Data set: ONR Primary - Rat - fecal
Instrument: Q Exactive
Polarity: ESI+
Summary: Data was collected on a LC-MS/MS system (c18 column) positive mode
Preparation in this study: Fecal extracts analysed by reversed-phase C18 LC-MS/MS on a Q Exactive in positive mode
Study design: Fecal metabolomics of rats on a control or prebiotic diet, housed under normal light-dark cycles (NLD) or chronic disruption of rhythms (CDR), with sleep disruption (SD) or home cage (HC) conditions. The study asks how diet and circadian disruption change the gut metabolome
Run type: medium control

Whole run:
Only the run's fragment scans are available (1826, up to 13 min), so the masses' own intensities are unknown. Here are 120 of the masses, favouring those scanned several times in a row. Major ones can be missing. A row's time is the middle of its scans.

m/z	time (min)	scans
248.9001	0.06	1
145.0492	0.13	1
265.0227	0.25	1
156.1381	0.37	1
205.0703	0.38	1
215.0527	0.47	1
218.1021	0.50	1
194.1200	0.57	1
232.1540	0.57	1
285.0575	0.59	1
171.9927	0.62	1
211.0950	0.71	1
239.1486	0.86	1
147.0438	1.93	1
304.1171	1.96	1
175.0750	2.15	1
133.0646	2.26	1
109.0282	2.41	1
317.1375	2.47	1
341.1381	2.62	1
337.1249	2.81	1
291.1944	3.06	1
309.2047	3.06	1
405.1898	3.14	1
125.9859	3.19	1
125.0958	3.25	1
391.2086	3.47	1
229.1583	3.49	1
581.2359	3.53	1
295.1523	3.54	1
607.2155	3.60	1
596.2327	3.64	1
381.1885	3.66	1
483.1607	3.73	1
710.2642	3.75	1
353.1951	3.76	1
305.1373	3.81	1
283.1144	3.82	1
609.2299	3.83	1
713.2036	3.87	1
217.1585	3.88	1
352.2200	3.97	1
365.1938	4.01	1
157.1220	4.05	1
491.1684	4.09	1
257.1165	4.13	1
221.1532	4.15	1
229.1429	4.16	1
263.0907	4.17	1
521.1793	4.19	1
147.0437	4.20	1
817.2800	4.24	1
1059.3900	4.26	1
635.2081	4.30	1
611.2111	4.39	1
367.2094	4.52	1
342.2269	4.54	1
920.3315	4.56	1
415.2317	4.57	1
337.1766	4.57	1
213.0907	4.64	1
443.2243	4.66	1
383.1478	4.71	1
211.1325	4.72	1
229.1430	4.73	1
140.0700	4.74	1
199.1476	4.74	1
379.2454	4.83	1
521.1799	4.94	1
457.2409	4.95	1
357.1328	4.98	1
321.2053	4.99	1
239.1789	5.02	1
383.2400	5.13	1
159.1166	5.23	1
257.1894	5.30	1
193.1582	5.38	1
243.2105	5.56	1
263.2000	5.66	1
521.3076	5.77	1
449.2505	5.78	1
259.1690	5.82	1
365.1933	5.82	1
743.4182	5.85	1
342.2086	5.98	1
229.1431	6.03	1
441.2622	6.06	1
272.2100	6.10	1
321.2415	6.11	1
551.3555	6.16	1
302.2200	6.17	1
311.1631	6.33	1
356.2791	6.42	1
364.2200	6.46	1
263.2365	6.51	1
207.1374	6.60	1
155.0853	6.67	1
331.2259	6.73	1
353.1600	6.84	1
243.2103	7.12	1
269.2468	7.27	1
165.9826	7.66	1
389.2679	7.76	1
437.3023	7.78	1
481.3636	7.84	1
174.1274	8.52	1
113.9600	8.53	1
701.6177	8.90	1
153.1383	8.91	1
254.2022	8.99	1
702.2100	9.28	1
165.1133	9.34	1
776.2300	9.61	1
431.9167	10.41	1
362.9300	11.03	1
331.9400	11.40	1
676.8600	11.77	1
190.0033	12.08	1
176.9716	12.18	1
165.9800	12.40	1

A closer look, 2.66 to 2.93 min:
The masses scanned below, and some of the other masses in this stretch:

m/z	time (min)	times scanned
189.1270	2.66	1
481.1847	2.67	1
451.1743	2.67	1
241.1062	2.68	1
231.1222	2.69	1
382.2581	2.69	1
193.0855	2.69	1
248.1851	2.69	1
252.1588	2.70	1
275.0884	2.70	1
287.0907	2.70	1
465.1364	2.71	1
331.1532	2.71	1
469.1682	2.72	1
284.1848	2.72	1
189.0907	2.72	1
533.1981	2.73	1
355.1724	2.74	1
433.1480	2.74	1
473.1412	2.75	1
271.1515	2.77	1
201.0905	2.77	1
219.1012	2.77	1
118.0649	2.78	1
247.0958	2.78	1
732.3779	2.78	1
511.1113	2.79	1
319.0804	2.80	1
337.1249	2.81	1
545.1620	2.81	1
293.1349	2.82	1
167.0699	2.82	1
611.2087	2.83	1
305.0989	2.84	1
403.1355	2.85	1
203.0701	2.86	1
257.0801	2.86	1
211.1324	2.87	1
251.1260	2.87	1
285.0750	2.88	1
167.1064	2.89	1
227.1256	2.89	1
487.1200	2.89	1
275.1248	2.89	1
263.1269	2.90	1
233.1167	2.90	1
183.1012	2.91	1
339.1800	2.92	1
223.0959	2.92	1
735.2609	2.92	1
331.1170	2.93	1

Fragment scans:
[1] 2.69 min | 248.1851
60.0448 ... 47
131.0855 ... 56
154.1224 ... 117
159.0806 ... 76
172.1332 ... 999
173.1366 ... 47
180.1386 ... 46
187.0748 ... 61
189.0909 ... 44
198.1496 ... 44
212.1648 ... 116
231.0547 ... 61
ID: Ion C12H26NO4+, likely [M+H]+ of C12H25NO4; structure open. (p = 0.78).
Assigned peaks:
212.1648 C12H22NO2+ loss of 2 H2O
198.1496 C11H20NO2+
180.1386 C11H18NO+
172.1332 C9H18NO2+ loss of C3H8O2
154.1224 C9H16NO+
131.0855 C10H11+
60.0448 C2H6NO+

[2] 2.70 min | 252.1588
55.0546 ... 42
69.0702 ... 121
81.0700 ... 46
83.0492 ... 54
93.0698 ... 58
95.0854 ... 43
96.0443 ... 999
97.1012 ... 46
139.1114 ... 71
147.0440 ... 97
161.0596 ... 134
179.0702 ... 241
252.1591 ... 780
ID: Ion C14H22NO3+, likely [M+H]+ of C14H21NO3; structure open. (p = 0.85).
Assigned peaks:
252.1591 C14H22NO3+ precursor
179.0702 C10H11O3+ loss of C4H11N
139.1114 C9H15O+
97.1012 C7H13+
96.0443 C5H6NO+
95.0854 C7H11+
93.0698 C7H9+
83.0492 C5H7O+
81.0700 C6H9+
69.0702 C5H9+
55.0546 C4H7+

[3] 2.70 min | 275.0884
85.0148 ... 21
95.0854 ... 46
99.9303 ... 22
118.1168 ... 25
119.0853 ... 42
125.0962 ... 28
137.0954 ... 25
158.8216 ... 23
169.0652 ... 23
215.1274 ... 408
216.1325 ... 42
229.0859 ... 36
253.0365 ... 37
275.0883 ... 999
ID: Ion formula probably C13H16NaO5+. Another ion of the same compound would help confirm this.

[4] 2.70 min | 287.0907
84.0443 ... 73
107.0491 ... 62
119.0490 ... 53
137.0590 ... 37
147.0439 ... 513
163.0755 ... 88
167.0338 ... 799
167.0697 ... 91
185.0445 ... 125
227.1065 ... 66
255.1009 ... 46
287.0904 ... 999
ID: [M+H]+ of C16H14O5, probably Sakuranetin, COc1cc(O)c2c(c1)OC(c1ccc(O)cc1)CC2=O. (p = 0.72). Class: Flavonoids.
Assigned peaks:
287.0904 C16H15O5+ precursor
185.0445 C8H9O5+
167.0697 C9H11O3+
167.0338 C8H7O4+
163.0755 C10H11O2+
147.0439 C9H7O2+
137.0590 C8H9O2+
119.0490 C8H7O+
107.0491 C7H7O+
Ranked candidates for C16H14O5 [M+H]+:
Sakuranetin, COc1cc(O)c2c(c1)OC(c1ccc(O)cc1)CC2=O, p=72%
other, p=28%

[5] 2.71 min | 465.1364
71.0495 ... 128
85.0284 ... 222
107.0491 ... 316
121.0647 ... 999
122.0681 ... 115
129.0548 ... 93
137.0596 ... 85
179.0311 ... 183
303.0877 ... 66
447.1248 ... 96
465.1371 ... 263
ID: Ion formula probably C22H25O11+. (p = 0.51).
Assigned peaks:
465.1371 C22H25O11+ precursor
137.0596 C8H9O2+
129.0548 C6H9O3+
121.0647 C8H9O+
107.0491 C7H7O+
85.0284 C4H5O2+
71.0495 C4H7O+

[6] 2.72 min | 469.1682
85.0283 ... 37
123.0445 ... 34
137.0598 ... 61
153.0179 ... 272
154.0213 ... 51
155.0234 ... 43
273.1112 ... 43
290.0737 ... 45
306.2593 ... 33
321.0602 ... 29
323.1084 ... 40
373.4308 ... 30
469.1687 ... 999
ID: Low-mass fragments fit 137.0598 C8H9O2+, 123.0445 C7H7O2+, 85.0283 C4H5O2+.

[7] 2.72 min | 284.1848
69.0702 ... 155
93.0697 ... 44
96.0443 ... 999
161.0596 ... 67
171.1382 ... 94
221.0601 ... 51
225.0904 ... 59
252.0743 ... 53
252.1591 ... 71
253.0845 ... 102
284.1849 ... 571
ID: Ion formula probably C15H26NO4+. (p = 0.78).
Assigned peaks:
284.1849 C15H26NO4+ precursor
252.1591 C14H22NO3+ loss of CH4O
171.1382 C10H19O2+
96.0443 C5H6NO+
93.0697 C7H9+
69.0702 C5H9+

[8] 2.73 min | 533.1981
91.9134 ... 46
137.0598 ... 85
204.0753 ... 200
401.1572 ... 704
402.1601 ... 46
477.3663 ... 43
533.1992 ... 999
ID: Tentatively COc1cc(CCCO)ccc1OC(CO)C(O)c1ccc(OC2OCC(O)C(O)C2O)c(OC)c1 or a related isomer (C25H34O11, [M+Na]+). (p = 0.52).
Assigned peaks:
533.1992 C25H34NaO11+ precursor
401.1572 C20H26NaO7+
204.0753 C10H13NaO3+•
137.0598 C8H9O2+
Ranked candidates for C25H34O11 [M+Na]+:
COc1cc(CCCO)ccc1OC(CO)C(O)c1ccc(OC2OCC(O)C(O)C2O)c(OC)c1, p=34%
other, p=66%

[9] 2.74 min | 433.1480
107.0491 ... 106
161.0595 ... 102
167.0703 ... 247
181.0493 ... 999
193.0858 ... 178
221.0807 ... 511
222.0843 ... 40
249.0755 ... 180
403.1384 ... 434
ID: Ion C22H25O9+, likely [M+H]+ of C22H24O9; structure open. (p = 0.86).
Assigned peaks:
403.1384 C21H23O8+ loss of CH2O
249.0755 C13H13O5+
221.0807 C12H13O4+
193.0858 C11H13O3+
181.0493 C9H9O4+
167.0703 C9H11O3+
161.0595 C10H9O2+
107.0491 C7H7O+
Ranked candidates for C22H24O9 [M+H]+:
C=C(C(=O)c1cc(OC)c(O)c(OC)c1)C(CO)C(=O)c1cc(OC)c(O)c(OC)c1, p=18%
COc1cc(C2OC(=O)C3C(c4cc(OC)c(O)c(OC)c4)OCC23)cc(OC)c1O (in silico), p=9%
other, p=73%

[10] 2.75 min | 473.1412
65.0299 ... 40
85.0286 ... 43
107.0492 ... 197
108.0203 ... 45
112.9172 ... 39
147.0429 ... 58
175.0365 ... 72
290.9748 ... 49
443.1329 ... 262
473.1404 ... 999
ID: Ion formula probably C22H26NaO10+. (p = 0.78).
Assigned peaks:
473.1404 C22H26NaO10+ precursor
175.0365 C8H8NaO3+
108.0203 C6H4O2+•
107.0492 C7H7O+
85.0286 C4H5O2+
Ranked candidates for C22H26O10 [M+Na]+:
Forsythenside A, O=C1C=CC(O)(CCOC2OC(COC(=O)Cc3ccc(O)cc3)C(O)C(O)C2O)C=C1, p=10%
Ternstroside b, O=C(Cc1ccc(O)cc1)OC1C(OCCc2ccc(O)c(O)c2)OC(CO)C(O)C1O, p=5%
other, p=85%

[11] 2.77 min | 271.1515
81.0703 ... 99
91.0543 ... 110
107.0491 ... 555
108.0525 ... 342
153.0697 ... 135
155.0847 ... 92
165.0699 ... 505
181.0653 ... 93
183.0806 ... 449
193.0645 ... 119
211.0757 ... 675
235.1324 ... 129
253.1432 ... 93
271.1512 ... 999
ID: Low-mass fragments fit 91.0543 C7H7+, 81.0703 C6H9+. Possible markers: 91.0543 (benzyl or tropylium).

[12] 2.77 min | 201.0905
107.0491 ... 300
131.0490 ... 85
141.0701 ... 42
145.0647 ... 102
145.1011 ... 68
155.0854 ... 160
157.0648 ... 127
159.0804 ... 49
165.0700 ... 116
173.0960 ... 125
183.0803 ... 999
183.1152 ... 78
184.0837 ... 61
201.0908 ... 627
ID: Ion formula C13H13O2+; adduct and structure open. (p = 1.00).
Assigned peaks:
201.0908 C13H13O2+ precursor
183.0803 C13H11O+ loss of H2O
173.0960 C12H13O+ loss of CO
165.0700 C13H9+ loss of 2 H2O
159.0804 C11H11O+ loss of C2H2O
157.0648 C11H9O+ loss of C2H4O
155.0854 C12H11+ loss of CH2O2
145.1011 C11H13+ loss of C2O2
145.0647 C10H9O+ loss of C3H4O
141.0701 C11H9+ loss of C2H4O2
131.0490 C9H7O+ loss of C4H6O
107.0491 C7H7O+ loss of C6H6O

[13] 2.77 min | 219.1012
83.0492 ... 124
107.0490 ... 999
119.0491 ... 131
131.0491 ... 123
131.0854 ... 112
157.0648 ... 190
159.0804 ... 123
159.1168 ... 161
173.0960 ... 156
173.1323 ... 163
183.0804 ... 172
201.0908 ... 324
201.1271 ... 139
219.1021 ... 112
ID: Ion formula C13H15O3+; adduct and structure open. (p = 0.99).
Assigned peaks:
219.1021 C13H15O3+ precursor
201.0908 C13H13O2+ loss of H2O
183.0804 C13H11O+ loss of 2 H2O
173.0960 C12H13O+ loss of CH2O2
159.0804 C11H11O+ loss of C2H4O2
157.0648 C11H9O+ loss of C2H6O2
131.0854 C10H11+ loss of C3H4O3
131.0491 C9H7O+ loss of C4H8O2
119.0491 C8H7O+
107.0490 C7H7O+
83.0492 C5H7O+

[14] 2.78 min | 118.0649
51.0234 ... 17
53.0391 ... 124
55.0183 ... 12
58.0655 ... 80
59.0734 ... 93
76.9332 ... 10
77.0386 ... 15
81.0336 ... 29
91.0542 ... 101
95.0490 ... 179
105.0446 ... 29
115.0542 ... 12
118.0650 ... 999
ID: Ion formula C8H8N+; adduct and structure open.

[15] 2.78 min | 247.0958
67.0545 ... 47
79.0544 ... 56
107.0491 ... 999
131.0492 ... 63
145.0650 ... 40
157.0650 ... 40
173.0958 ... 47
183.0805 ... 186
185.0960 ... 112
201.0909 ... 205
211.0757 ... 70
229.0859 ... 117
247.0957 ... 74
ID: Ion C14H15O4+, likely [M+H]+ of C14H14O4; structure open. (p = 0.98).
Assigned peaks:
247.0957 C14H15O4+ precursor
229.0859 C14H13O3+ loss of H2O
211.0757 C14H11O2+ loss of 2 H2O
201.0909 C13H13O2+ loss of CH2O2
185.0960 C13H13O+ loss of CH2O3
183.0805 C13H11O+ loss of CH2O2 + H2O
173.0958 C12H13O+ loss of C2H2O3
157.0650 C11H9O+ loss of C3H6O3
145.0650 C10H9O+
131.0492 C9H7O+
107.0491 C7H7O+
79.0544 C6H7+
67.0545 C5H7+

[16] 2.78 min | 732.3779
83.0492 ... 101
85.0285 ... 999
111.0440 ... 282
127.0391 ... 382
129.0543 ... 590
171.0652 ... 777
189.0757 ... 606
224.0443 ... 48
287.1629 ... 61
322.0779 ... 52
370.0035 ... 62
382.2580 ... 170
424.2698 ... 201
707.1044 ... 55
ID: Ion formula probably C35H58NO15+. (p = 0.76).
Assigned peaks:
424.2698 C23H38NO6+
382.2580 C21H36NO5+
370.0035 C13H8NO12+
189.0757 C8H13O5+
171.0652 C8H11O4+
129.0543 C6H9O3+
127.0391 C6H7O3+
111.0440 C6H7O2+
85.0285 C4H5O2+
83.0492 C5H7O+

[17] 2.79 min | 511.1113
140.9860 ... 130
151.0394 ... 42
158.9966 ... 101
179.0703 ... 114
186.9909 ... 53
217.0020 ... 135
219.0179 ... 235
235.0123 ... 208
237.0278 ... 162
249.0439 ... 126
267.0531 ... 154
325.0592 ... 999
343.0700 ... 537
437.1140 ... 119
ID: Ranked ion formulas (unconfirmed): C20H23N4O10S+ 0.15.

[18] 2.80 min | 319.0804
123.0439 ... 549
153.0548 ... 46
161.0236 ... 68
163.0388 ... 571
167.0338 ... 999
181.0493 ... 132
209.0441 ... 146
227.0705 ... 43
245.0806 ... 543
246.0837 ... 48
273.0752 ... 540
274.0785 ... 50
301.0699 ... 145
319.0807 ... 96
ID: [M+H]+ of C16H14O7; best candidate, uncertain: COc1cc(O)c2c(c1)OC(c1ccc(O)c(O)c1)C(O)C2=O. (p = 0.57).
Assigned peaks:
319.0807 C16H15O7+ precursor
301.0699 C16H13O6+ loss of H2O
273.0752 C15H13O5+ loss of CH2O2
245.0806 C14H13O4+ loss of C2H2O3
227.0705 C14H11O3+ loss of C2H4O4
209.0441 C10H9O5+
181.0493 C9H9O4+
167.0338 C8H7O4+
163.0388 C9H7O3+
161.0236 C9H5O3+
153.0548 C8H9O3+
123.0439 C7H7O2+
Ranked candidates for C16H14O7 [M+H]+:
COc1cc(O)c2c(c1)OC(c1ccc(O)c(O)c1)C(O)C2=O, p=57%
Cc1c(O)cc2c(c1O)C(=O)C(O)C(c1ccc(O)c(O)c1)O2, p=11%
Cc1c(O)cc(O)c2c1OC(c1ccc(O)c(O)c1)C(O)C2=O, p=5%
other, p=27%

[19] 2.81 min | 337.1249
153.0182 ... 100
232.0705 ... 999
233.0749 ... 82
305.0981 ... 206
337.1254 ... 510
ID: Ion C15H22NaO7+, likely [M+Na]+ of C15H22O7; structure open. (p = 0.85).
Assigned peaks:
337.1254 C15H22NaO7+ precursor
232.0705 C11H13NaO4+•
153.0182 C7H5O4+
Ranked candidates for C15H22O7 [M+Na]+:
COc1cc(C=CCO)cc(OC)c1OC(CO)C(O)CO (in silico), p=18%
other, p=82%

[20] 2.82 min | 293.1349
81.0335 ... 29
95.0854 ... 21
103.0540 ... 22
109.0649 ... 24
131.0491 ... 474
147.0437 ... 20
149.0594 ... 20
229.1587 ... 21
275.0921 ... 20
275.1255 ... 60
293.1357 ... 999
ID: Ion formula probably C14H22NaO5+. Another ion of the same compound would help confirm this. (p = 0.83).
Assigned peaks:
293.1357 C14H22NaO5+ precursor
275.1255 C14H20NaO4+ loss of H2O
149.0594 C9H9O2+
147.0437 C9H7O2+
131.0491 C9H7O+
109.0649 C7H9O+
103.0540 C8H7+
95.0854 C7H11+
81.0335 C5H5O+

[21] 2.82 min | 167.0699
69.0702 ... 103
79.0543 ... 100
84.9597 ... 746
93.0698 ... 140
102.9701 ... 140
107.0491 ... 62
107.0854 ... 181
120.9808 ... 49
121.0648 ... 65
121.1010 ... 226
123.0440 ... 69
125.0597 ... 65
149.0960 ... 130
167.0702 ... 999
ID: Ion formula C9H11O3+; adduct and structure open.

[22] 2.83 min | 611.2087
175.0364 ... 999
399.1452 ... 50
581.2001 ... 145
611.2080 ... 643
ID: Ion C30H36NaO12+, likely [M+Na]+ of C30H36O12; structure open. (p = 0.97).
Assigned peaks:
611.2080 C30H36NaO12+ precursor
581.2001 C29H34NaO11+ loss of CH2O
175.0364 C8H8NaO3+

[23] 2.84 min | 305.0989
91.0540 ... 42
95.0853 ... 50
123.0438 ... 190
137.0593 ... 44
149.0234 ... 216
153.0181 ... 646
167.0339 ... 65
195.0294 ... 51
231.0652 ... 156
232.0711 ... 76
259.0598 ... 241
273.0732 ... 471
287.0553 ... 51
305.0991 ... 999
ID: Ion formula probably C14H18NaO6+. This scan alone may not settle the call. (p = 0.88).
Assigned peaks:
305.0991 C14H18NaO6+ precursor
273.0732 C13H14NaO5+ loss of CH4O
231.0652 C13H11O4+
195.0294 C9H7O5+
167.0339 C8H7O4+
153.0181 C7H5O4+
149.0234 C8H5O3+
137.0593 C8H9O2+
123.0438 C7H7O2+
95.0853 C7H11+
91.0540 C7H7+
Ranked candidates for C14H18O6 [M+Na]+:
methyl 2-(4-butanoyl-5-hydroxy-2-methoxyphenoxy)acetate, CCCC(=O)c1cc(OC)c(OCC(=O)OC)cc1O, p=10%
other, p=90%

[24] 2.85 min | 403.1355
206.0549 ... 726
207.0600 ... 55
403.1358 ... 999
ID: [M+Na]+ of C19H24O8; best candidate, uncertain: COc1cc(C(O)C(CO)Oc2c(OC)cc(CO)cc2OC)ccc1O. (p = 0.57).
Assigned peaks:
403.1358 C19H24NaO8+ precursor
206.0549 C9H11NaO4+•
Ranked candidates for C19H24O8 [M+Na]+:
COc1cc(C(O)C(CO)Oc2c(OC)cc(CO)cc2OC)ccc1O, p=57%
other, p=43%

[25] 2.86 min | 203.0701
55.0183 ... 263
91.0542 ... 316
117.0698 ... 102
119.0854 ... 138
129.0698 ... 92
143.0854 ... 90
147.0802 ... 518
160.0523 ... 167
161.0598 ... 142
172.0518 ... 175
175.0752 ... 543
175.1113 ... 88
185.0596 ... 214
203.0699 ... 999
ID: Ion formula C12H11O3+; adduct and structure open. (p = 1.00).
Assigned peaks:
203.0699 C12H11O3+ precursor
185.0596 C12H9O2+ loss of H2O
175.0752 C11H11O2+ loss of CO
172.0518 C11H8O2+•
161.0598 C10H9O2+ loss of C2H2O
160.0523 C10H8O2+•
147.0802 C10H11O+ loss of C2O2
129.0698 C10H9+ loss of C2H2O3
119.0854 C9H11+ loss of C3O3
117.0698 C9H9+ loss of C3H2O3
91.0542 C7H7+
55.0183 C3H3O+

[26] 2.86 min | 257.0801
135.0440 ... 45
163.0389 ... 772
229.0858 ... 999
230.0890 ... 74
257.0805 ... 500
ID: Ion formula C15H13O4+; adduct and structure open. (p = 1.00).
Assigned peaks:
257.0805 C15H13O4+ precursor
229.0858 C14H13O3+ loss of CO
163.0389 C9H7O3+ loss of C6H6O
135.0440 C8H7O2+

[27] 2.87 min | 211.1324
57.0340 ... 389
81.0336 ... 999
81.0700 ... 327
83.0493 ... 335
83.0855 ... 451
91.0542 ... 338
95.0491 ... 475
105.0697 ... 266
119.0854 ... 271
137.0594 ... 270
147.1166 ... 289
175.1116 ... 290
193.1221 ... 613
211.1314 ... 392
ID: Ion formula C12H19O3+; adduct and structure open. (p = 1.00).
Assigned peaks:
211.1314 C12H19O3+ precursor
193.1221 C12H17O2+ loss of H2O
175.1116 C12H15O+ loss of 2 H2O
147.1166 C11H15+ loss of CH2O2 + H2O
137.0594 C8H9O2+ loss of C4H10O
119.0854 C9H11+ loss of C3H8O3
105.0697 C8H9+
95.0491 C6H7O+
91.0542 C7H7+
83.0855 C6H11+
83.0493 C5H7O+
81.0700 C6H9+
81.0336 C5H5O+
57.0340 C3H5O+
Ranked candidates for C12H18O3 [M+H]+:
2-furan-octanoic acid, O=C(O)CCCCCCCc1ccco1, p=29%
other, p=71%

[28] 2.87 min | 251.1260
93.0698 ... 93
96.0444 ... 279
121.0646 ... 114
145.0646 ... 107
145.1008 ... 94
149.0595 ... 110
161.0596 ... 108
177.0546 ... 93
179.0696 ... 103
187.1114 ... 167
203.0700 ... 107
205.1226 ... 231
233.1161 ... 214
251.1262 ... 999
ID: Losses from the precursor: H2O to 233.1161, CH2O2 + H2O to 187.1114. Low-mass fragments fit 145.1008 C11H13+, 121.0646 C8H9O+, 93.0698 C7H9+.

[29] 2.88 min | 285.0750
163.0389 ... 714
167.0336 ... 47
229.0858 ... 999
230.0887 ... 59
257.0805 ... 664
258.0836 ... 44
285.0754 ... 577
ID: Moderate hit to Prunetin, COc1cc(O)c2c(=O)c(-c3ccc(O)cc3)coc2c1; C16H12O5 as [M+H]+. The formula is firmer than the structure.
Assigned peaks:
285.0754 C16H13O5+ precursor
257.0805 C15H13O4+ loss of CO
229.0858 C14H13O3+ loss of C2O2
167.0336 C8H7O4+
163.0389 C9H7O3+

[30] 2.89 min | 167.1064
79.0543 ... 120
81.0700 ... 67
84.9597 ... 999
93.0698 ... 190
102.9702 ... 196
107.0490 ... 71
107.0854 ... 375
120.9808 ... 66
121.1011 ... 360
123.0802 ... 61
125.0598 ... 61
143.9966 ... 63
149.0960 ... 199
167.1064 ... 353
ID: Ion formula C10H15O2+; adduct and structure open. (p = 1.00).
Assigned peaks:
167.1064 C10H15O2+ precursor
149.0960 C10H13O+ loss of H2O
125.0598 C7H9O2+ loss of C3H6
123.0802 C8H11O+ loss of C2H4O
121.1011 C9H13+ loss of CH2O2
107.0854 C8H11+ loss of C2H4O2
107.0490 C7H7O+ loss of C3H8O
93.0698 C7H9+ loss of C3H6O2
81.0700 C6H9+ loss of C4H6O2
79.0543 C6H7+ loss of C4H8O2

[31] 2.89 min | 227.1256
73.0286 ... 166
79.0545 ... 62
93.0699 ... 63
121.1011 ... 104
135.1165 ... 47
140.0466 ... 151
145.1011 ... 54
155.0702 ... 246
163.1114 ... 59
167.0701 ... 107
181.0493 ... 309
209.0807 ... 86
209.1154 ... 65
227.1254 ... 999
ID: Losses from the precursor: H2O to 209.1154. Low-mass fragments fit 163.1114 C11H15O+, 155.0702 C8H11O3+, 135.1165 C10H15+, 73.0286 C3H5O2+.

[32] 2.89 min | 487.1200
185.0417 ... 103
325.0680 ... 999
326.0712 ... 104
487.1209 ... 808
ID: Tentatively COc1cc(OC2OC(CO)C(O)C(O)C2O)c2c(c1)OC(c1ccc(O)cc1)C(O)C2=O or a related isomer (C22H24O11, [M+Na]+). (p = 0.51).
Assigned peaks:
487.1209 C22H24NaO11+ precursor
325.0680 C16H14NaO6+
185.0417 C6H10NaO5+

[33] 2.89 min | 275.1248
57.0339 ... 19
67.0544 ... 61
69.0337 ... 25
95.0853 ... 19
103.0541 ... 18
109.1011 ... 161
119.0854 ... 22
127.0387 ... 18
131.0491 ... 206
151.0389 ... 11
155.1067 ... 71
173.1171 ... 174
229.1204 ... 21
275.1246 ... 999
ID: Ion formula probably C14H20NaO4+. Another ion of the same compound would help confirm this. (p = 0.73).
Assigned peaks:
275.1246 C14H20NaO4+ precursor
229.1204 C13H18NaO2+ loss of CH2O2
173.1171 C9H17O3+
155.1067 C9H15O2+
151.0389 C8H7O3+
131.0491 C9H7O+
127.0387 C6H7O3+
119.0854 C9H11+
109.1011 C8H13+
103.0541 C8H7+
95.0853 C7H11+
69.0337 C4H5O+
67.0544 C5H7+
57.0339 C3H5O+

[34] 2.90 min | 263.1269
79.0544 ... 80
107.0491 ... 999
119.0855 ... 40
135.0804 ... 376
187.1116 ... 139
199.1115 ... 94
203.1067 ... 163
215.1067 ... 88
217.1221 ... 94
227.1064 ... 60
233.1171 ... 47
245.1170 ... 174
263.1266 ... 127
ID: Ion formula C15H19O4+; adduct and structure open. (p = 1.00).
Assigned peaks:
263.1266 C15H19O4+ precursor
245.1170 C15H17O3+ loss of H2O
233.1171 C14H17O3+ loss of CH2O
227.1064 C15H15O2+ loss of 2 H2O
217.1221 C14H17O2+ loss of CH2O2
215.1067 C14H15O2+ loss of CH4O2
203.1067 C13H15O2+ loss of C2H4O2
199.1115 C14H15O+ loss of CH2O2 + H2O
187.1116 C13H15O+ loss of C2H4O3
135.0804 C9H11O+
119.0855 C9H11+
107.0491 C7H7O+
79.0544 C6H7+

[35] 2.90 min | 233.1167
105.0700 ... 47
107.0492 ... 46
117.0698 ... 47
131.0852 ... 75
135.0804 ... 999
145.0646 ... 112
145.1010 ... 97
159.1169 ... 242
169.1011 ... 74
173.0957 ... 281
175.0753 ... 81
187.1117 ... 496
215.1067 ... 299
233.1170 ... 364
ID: Ion formula C14H17O3+; adduct and structure open. (p = 1.00).
Assigned peaks:
233.1170 C14H17O3+ precursor
215.1067 C14H15O2+ loss of H2O
187.1117 C13H15O+ loss of CH2O2
175.0753 C11H11O2+ loss of C3H6O
173.0957 C12H13O+ loss of C2H4O2
169.1011 C13H13+ loss of CH2O2 + H2O
159.1169 C12H15+ loss of C2H2O3
145.1010 C11H13+ loss of C3H4O3
145.0646 C10H9O+ loss of C4H8O2
135.0804 C9H11O+ loss of C5H6O2
131.0852 C10H11+
117.0698 C9H9+
107.0492 C7H7O+
105.0700 C8H9+

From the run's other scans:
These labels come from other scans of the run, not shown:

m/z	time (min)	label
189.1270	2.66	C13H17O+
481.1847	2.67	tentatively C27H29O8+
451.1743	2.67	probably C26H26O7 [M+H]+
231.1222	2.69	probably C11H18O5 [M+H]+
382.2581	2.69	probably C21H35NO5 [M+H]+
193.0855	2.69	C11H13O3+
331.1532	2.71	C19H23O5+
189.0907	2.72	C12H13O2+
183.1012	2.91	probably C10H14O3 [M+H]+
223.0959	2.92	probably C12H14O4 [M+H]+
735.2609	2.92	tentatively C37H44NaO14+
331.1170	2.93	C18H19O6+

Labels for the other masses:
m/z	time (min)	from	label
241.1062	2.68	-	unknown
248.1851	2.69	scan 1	probably C12H25NO4 [M+H]+
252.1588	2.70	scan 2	probably C14H21NO3 [M+H]+
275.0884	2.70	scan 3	tentatively C13H16NaO5+
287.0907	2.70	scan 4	likely Sakuranetin, C16H14O5 [M+H]+
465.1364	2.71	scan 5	tentatively C22H25O11+
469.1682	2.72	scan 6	unknown
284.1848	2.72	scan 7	tentatively C15H26NO4+
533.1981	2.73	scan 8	tentatively COc1cc(CCCO)ccc1OC(CO)C(O)c1ccc(OC2OCC(O)C(O)C2O)c(OC)c1 or an isomer, C25H34O11 [M+Na]+
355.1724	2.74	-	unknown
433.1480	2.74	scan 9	probably C22H24O9 [M+H]+
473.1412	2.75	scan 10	tentatively C22H26NaO10+
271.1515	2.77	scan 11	unknown
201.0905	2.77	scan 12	C13H13O2+
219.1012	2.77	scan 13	C13H15O3+
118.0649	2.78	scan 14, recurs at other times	probably C8H8N+ (perhaps background, or a peak's tail)
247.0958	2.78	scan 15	probably C14H14O4 [M+H]+
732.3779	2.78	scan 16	tentatively C35H58NO15+
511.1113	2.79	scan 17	unknown
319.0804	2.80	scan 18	tentatively COc1cc(O)c2c(c1)OC(c1ccc(O)c(O)c1)C(O)C2=O, C16H14O7 [M+H]+
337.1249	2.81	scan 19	probably C15H22O7 [M+Na]+
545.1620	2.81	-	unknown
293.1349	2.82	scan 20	tentatively C14H22NaO5+
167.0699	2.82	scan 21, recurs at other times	probably C9H11O3+ (perhaps background, or a peak's tail)
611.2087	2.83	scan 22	probably C30H36O12 [M+Na]+
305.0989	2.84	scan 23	tentatively C14H18NaO6+
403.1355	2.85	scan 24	tentatively COc1cc(C(O)C(CO)Oc2c(OC)cc(CO)cc2OC)ccc1O, C19H24O8 [M+Na]+
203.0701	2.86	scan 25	C12H11O3+
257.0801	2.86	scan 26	C15H13O4+
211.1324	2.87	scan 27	C12H19O3+
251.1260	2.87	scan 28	unknown
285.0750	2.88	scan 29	tentatively Prunetin or an isomer, C16H12O5 [M+H]+
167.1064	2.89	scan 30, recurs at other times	C10H15O2+ (perhaps background, or a peak's tail)
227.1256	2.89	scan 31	unknown
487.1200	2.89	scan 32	tentatively COc1cc(OC2OC(CO)C(O)C(O)C2O)c2c(c1)OC(c1ccc(O)cc1)C(O)C2=O or an isomer, C22H24O11 [M+Na]+
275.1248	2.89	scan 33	tentatively C14H20NaO4+
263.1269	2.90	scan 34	C15H19O4+
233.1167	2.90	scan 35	C14H17O3+
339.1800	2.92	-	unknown